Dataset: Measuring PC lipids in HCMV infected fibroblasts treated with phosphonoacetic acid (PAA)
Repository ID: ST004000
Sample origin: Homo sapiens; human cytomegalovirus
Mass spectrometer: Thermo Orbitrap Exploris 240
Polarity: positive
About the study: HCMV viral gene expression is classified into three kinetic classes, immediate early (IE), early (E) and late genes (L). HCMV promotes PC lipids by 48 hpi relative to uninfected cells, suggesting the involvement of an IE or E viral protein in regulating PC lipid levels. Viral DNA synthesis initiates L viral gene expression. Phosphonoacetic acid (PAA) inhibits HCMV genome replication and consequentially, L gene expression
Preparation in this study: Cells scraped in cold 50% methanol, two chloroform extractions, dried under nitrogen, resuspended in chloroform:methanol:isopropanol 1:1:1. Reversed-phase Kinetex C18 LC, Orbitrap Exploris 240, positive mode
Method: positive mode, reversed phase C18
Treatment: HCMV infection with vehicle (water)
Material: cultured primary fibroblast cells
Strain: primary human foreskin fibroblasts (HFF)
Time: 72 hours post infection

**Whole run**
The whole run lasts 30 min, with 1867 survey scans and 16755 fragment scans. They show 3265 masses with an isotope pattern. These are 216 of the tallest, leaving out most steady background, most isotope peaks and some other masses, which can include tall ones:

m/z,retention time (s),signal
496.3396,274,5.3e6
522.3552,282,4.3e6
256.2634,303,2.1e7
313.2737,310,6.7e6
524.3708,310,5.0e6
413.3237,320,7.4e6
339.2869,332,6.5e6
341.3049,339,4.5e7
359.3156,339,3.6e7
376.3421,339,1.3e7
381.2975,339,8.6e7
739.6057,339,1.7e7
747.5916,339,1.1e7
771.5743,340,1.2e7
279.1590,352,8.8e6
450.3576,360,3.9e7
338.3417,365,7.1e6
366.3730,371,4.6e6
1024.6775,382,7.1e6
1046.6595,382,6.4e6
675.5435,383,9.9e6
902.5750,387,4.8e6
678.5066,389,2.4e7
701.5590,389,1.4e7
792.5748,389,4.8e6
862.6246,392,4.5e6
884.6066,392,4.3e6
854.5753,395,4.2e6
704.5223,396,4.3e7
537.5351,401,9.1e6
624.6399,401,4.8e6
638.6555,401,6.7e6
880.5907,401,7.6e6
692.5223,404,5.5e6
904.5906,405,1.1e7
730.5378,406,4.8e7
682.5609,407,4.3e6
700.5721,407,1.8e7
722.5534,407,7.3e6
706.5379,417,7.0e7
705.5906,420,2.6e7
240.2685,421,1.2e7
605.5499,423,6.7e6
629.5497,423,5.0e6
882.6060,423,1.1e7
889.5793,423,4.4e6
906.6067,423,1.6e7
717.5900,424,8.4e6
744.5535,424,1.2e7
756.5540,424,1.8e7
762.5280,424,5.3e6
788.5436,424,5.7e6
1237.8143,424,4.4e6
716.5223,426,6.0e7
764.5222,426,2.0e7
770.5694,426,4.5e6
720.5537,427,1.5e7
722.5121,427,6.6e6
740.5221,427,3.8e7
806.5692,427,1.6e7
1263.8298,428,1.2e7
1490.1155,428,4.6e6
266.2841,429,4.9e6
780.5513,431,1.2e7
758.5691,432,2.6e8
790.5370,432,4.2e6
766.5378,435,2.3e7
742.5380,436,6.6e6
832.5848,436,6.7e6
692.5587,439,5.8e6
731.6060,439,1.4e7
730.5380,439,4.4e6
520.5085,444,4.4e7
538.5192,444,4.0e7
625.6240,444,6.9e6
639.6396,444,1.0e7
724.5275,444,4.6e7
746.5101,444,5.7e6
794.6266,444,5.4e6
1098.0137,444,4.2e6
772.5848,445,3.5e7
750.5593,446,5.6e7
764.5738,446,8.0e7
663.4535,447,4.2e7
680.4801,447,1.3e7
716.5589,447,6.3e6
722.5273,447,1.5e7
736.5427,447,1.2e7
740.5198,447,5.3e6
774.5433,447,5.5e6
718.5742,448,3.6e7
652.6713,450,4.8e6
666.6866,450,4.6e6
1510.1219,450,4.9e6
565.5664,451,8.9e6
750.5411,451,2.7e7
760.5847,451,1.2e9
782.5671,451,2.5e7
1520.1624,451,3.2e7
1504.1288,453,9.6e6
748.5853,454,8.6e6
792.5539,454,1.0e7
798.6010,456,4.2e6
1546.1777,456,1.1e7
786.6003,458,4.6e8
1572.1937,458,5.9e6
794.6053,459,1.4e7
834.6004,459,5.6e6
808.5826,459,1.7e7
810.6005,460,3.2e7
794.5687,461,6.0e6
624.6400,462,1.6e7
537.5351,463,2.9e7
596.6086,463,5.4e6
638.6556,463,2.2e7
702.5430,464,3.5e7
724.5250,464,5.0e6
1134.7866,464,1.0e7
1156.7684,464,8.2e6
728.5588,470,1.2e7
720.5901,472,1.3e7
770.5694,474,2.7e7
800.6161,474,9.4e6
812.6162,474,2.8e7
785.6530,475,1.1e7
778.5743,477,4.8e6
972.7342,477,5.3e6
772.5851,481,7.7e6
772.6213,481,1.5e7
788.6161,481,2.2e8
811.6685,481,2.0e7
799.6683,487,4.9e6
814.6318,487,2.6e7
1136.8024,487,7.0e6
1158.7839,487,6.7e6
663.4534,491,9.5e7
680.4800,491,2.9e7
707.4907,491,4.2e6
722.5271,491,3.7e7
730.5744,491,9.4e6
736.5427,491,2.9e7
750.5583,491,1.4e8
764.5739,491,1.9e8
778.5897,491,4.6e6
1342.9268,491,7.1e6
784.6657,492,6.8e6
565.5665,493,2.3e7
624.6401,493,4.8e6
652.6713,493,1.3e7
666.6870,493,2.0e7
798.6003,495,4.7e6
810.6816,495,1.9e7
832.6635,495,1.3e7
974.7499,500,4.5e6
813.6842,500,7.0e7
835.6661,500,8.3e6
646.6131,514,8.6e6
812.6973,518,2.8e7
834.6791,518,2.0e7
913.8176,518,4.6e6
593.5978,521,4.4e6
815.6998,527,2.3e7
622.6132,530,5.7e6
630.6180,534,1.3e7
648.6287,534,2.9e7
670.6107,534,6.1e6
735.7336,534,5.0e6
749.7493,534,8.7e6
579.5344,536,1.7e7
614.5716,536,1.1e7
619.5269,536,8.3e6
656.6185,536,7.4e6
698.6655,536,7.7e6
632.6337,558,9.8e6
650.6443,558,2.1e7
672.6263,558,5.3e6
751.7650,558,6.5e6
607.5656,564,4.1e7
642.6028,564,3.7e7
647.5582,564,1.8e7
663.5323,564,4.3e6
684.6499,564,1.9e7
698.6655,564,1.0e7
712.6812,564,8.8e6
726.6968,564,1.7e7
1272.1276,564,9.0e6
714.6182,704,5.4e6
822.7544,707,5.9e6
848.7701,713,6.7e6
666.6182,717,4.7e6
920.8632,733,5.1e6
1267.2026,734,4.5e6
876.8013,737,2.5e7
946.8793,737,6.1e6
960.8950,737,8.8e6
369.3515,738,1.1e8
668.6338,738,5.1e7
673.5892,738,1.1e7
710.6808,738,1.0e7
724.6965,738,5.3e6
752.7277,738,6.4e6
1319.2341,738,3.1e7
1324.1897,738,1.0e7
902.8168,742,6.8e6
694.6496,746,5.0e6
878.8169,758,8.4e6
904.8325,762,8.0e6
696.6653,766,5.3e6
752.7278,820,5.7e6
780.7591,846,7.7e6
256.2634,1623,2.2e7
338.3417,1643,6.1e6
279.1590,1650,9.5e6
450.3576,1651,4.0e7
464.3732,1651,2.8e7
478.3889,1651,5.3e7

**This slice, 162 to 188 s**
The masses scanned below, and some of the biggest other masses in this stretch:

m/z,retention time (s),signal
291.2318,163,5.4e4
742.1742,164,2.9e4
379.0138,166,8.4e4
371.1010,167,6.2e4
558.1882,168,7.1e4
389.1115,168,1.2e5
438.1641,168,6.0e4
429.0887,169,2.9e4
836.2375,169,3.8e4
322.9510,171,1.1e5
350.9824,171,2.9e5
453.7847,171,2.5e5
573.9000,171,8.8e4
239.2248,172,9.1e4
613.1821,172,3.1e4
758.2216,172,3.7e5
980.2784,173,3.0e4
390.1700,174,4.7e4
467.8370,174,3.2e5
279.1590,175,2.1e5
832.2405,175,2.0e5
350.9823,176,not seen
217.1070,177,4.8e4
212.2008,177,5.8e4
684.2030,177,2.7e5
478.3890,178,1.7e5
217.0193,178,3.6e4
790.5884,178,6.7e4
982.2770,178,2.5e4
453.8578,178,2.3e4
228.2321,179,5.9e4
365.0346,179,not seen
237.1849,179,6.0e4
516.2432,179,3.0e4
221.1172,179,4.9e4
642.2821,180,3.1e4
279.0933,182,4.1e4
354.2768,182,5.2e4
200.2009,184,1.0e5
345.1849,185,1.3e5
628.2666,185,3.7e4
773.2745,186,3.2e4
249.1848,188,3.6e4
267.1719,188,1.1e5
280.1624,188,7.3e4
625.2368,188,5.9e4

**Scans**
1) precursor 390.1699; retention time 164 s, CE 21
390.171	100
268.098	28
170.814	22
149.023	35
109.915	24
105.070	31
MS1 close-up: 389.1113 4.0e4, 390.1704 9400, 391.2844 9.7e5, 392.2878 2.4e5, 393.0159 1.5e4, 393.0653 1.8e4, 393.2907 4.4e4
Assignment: Best ion formula, uncertain: C24H24NO4+.

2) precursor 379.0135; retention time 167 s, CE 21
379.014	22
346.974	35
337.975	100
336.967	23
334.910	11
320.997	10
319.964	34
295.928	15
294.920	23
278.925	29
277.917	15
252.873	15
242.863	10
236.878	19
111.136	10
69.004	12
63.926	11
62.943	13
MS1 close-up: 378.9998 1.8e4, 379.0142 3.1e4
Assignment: Reads as inorganic or metal-containing ion.

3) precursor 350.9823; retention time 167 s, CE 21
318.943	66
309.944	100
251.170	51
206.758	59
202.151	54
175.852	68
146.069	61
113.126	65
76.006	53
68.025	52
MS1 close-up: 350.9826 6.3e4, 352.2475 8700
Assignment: Reads as inorganic or metal-containing ion. This scan alone may not settle the call.

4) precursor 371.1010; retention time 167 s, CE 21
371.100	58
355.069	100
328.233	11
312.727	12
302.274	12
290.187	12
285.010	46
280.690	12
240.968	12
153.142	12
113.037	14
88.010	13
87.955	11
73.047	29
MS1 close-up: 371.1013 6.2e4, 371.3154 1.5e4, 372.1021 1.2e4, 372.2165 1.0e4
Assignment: Reads as siloxane background ion. This scan alone may not settle the call.

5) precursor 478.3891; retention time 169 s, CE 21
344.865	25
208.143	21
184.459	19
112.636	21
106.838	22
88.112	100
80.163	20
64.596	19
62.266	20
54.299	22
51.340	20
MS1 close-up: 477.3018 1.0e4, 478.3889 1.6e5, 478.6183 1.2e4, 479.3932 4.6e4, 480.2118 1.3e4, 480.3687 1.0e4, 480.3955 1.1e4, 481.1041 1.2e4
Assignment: Best ion formula, uncertain: C29H52NO4+. Some main peaks are unassigned, so the spectrum may be mixed.

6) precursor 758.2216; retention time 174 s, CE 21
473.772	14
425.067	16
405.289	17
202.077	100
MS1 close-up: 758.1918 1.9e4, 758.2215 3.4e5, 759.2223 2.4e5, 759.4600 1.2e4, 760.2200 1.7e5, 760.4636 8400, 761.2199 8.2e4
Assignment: Reads as siloxane background ion. This scan alone may not settle the call.

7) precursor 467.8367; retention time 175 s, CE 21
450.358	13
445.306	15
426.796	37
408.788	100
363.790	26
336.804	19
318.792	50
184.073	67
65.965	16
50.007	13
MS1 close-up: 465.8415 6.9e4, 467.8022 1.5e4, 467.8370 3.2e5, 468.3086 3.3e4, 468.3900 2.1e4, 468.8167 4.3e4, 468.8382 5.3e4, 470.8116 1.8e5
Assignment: Reads as inorganic or metal-containing ion.

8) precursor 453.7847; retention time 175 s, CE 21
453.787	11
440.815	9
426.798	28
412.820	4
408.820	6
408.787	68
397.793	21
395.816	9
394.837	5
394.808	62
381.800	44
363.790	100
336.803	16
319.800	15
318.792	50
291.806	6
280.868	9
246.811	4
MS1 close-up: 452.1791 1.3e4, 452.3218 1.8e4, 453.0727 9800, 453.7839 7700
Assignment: Reads as inorganic or metal-containing ion.

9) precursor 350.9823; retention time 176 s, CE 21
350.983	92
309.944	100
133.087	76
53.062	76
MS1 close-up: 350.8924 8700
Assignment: Reads as inorganic or metal-containing ion. This scan alone may not settle the call.

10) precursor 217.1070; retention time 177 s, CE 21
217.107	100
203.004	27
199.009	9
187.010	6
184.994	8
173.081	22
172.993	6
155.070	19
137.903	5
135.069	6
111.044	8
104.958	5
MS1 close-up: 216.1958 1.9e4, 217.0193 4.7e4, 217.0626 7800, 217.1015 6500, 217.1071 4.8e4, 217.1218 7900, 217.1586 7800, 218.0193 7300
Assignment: Best ion formula, uncertain: C10H17O5+. This spectrum alone may not be enough to confirm it. The spectrum may be mixed.

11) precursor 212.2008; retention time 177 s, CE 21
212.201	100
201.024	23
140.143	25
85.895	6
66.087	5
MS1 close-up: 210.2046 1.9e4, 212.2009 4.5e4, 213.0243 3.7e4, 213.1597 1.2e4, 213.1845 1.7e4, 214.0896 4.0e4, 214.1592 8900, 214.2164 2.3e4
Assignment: Likely formula C13H25NO ([M+H]+, ion C13H26NO+).

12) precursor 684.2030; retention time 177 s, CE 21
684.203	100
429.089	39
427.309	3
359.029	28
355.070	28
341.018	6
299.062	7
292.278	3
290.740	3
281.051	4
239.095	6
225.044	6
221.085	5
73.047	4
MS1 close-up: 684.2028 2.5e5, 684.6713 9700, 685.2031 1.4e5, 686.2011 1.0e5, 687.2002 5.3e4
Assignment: Reads as siloxane background ion.

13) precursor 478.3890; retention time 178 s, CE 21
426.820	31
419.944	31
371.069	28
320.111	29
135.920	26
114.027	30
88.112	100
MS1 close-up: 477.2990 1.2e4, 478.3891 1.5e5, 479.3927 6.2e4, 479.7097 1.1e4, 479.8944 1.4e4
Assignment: Best ion formula, uncertain: C29H52NO4+. Some main peaks are unassigned, so the spectrum may be mixed.

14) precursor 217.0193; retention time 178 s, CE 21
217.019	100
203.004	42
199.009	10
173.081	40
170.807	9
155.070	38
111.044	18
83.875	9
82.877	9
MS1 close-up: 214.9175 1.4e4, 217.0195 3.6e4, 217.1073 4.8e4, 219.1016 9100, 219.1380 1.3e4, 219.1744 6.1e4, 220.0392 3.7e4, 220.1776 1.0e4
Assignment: Unassigned. The spectrum may be mixed.

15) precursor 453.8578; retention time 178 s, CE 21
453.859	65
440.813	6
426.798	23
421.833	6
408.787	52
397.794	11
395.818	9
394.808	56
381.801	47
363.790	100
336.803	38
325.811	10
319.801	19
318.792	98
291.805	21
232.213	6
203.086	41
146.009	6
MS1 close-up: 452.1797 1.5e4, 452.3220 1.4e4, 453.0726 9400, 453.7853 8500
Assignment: Reads as inorganic or metal-containing ion.

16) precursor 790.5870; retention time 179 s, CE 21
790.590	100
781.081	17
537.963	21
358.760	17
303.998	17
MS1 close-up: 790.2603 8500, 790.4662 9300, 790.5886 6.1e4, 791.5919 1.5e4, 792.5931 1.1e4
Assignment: Composition C39H84NO14+; not identified further. This scan alone may not settle the call.

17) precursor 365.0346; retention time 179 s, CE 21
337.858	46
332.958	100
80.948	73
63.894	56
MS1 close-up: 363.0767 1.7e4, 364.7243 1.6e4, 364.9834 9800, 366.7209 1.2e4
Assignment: Reads as inorganic or metal-containing ion.

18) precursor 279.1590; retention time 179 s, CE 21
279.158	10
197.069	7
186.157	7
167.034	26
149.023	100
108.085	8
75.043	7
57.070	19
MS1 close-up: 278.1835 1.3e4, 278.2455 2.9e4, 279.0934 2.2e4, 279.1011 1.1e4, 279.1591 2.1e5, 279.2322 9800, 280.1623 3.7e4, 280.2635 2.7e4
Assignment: Tentatively MEHP, CCCCC(CC)COC(=O)c1ccccc1C(=O)O (C16H22O4, [M+H]+). Likely class: Benzene and substituted derivatives.
Peak assignments: m/z 57.070 C4H9+; m/z 75.043 C3H7O2+; m/z 149.023 C8H5O3+ (C8H18O lost); m/z 167.034 C8H7O4+ (C8H16 lost); m/z 279.158 C16H23O4+ (precursor)
Structure candidates for C16H22O4 [M+H]+, most likely first: MEHP, CCCCC(CC)COC(=O)c1ccccc1C(=O)O 65%; Octyl hydrogen phthalate, CCCCCCCCOC(=O)c1ccccc1C(=O)O 4%; not listed 31%

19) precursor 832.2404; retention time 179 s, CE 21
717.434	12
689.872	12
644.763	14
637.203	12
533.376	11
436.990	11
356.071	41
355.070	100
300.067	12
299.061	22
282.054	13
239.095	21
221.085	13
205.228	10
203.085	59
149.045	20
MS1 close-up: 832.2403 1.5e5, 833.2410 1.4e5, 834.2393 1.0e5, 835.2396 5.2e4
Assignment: Reads as siloxane background ion. This scan alone may not settle the call.

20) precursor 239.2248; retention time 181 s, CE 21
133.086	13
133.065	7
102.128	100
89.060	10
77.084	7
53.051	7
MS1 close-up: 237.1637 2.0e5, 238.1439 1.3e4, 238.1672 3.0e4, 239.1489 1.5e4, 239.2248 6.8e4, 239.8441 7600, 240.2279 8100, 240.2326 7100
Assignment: Unassigned.

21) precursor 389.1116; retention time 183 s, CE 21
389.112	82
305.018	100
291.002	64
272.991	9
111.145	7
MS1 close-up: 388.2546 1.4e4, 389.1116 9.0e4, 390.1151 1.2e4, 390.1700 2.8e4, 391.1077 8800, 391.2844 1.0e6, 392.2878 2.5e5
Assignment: Reads as metal adduct ion.

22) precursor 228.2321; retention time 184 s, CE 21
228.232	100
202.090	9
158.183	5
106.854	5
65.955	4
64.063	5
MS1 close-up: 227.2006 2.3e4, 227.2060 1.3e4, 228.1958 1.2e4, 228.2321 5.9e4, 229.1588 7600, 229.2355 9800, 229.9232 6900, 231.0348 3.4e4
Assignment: Best ion formula, uncertain: C14H30NO+. This scan alone may not settle the call.

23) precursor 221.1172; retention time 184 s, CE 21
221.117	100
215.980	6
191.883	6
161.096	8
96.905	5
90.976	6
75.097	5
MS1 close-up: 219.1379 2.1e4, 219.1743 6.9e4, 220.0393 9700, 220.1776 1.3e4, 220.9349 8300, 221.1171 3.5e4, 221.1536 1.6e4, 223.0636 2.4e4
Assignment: Best ion formula, uncertain: C13H17O3+.

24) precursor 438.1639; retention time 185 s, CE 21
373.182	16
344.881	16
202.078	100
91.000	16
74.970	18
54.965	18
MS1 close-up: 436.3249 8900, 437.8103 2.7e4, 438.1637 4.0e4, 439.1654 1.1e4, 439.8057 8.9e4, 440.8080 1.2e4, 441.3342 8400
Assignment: Formula candidates: C24H25FN3O2S+, score 0.31.

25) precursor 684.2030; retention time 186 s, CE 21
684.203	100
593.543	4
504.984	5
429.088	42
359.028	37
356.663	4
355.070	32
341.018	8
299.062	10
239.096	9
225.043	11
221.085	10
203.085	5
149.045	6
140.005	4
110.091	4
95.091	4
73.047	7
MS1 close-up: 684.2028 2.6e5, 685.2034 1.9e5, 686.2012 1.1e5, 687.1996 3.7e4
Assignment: Reads as siloxane background ion.

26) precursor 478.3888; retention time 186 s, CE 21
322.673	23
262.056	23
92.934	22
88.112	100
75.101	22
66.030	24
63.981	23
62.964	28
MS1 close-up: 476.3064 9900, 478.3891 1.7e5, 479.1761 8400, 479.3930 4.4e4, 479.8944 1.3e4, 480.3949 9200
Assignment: Best ion formula, uncertain: C29H52NO4+. This scan alone may not settle the call. Some main peaks are unassigned, so the spectrum may be mixed.

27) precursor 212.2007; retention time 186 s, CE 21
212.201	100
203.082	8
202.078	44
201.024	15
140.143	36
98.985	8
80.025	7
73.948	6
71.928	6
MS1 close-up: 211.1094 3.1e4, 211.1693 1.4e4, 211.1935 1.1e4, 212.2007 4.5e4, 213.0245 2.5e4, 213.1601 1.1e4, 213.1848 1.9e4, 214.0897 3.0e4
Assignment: Best ion formula, uncertain: C13H26NO+.

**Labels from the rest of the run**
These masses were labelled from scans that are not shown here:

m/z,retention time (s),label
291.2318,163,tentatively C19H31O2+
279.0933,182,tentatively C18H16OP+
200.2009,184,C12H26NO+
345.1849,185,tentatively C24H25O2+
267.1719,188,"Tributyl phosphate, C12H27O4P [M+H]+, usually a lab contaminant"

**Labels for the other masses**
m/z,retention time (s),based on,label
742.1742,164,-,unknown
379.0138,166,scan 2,probably an inorganic or metal-containing ion
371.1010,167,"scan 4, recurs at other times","probably a siloxane background ion (perhaps background, or a peak's tail)"
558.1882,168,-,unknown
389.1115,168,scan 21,probably a metal adduct ion
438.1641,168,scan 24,unknown
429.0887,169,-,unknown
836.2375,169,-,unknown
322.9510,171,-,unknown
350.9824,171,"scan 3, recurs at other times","probably an inorganic or metal-containing ion (perhaps background, or a peak's tail)"
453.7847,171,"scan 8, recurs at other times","probably an inorganic or metal-containing ion (perhaps background, or a peak's tail)"
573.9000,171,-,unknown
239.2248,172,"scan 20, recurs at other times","unknown (perhaps background, or a peak's tail)"
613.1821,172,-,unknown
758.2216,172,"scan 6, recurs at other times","probably a siloxane background ion (perhaps background, or a peak's tail)"
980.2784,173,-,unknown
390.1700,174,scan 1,tentatively C24H24NO4+
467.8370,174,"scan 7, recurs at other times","probably an inorganic or metal-containing ion (perhaps background, or a peak's tail)"
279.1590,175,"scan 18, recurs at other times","tentatively MEHP, C16H22O4 [M+H]+, usually a lab contaminant (perhaps background, or a peak's tail)"
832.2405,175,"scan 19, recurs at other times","probably a siloxane background ion (perhaps background, or a peak's tail)"
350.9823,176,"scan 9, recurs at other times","probably an inorganic or metal-containing ion (not in the survey scan, so doubtful) (perhaps background, or a peak's tail)"
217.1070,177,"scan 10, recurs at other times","tentatively C10H17O5+ (the spectrum may be mixed) (perhaps background, or a peak's tail)"
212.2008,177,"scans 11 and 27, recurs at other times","probably C13H25NO [M+H]+ (perhaps background, or a peak's tail)"
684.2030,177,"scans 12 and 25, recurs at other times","probably a siloxane background ion (perhaps background, or a peak's tail)"
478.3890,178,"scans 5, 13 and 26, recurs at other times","tentatively C29H52NO4+ (the spectrum may be mixed) (perhaps background, or a peak's tail)"
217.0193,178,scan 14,unknown
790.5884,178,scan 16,probably C39H84NO14+
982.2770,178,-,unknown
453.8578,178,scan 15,probably an inorganic or metal-containing ion
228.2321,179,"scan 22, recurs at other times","tentatively C14H30NO+ (perhaps background, or a peak's tail)"
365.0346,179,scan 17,"probably an inorganic or metal-containing ion (not in the survey scan, so doubtful)"
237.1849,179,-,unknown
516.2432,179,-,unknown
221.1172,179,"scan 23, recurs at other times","tentatively C13H17O3+ (perhaps background, or a peak's tail)"
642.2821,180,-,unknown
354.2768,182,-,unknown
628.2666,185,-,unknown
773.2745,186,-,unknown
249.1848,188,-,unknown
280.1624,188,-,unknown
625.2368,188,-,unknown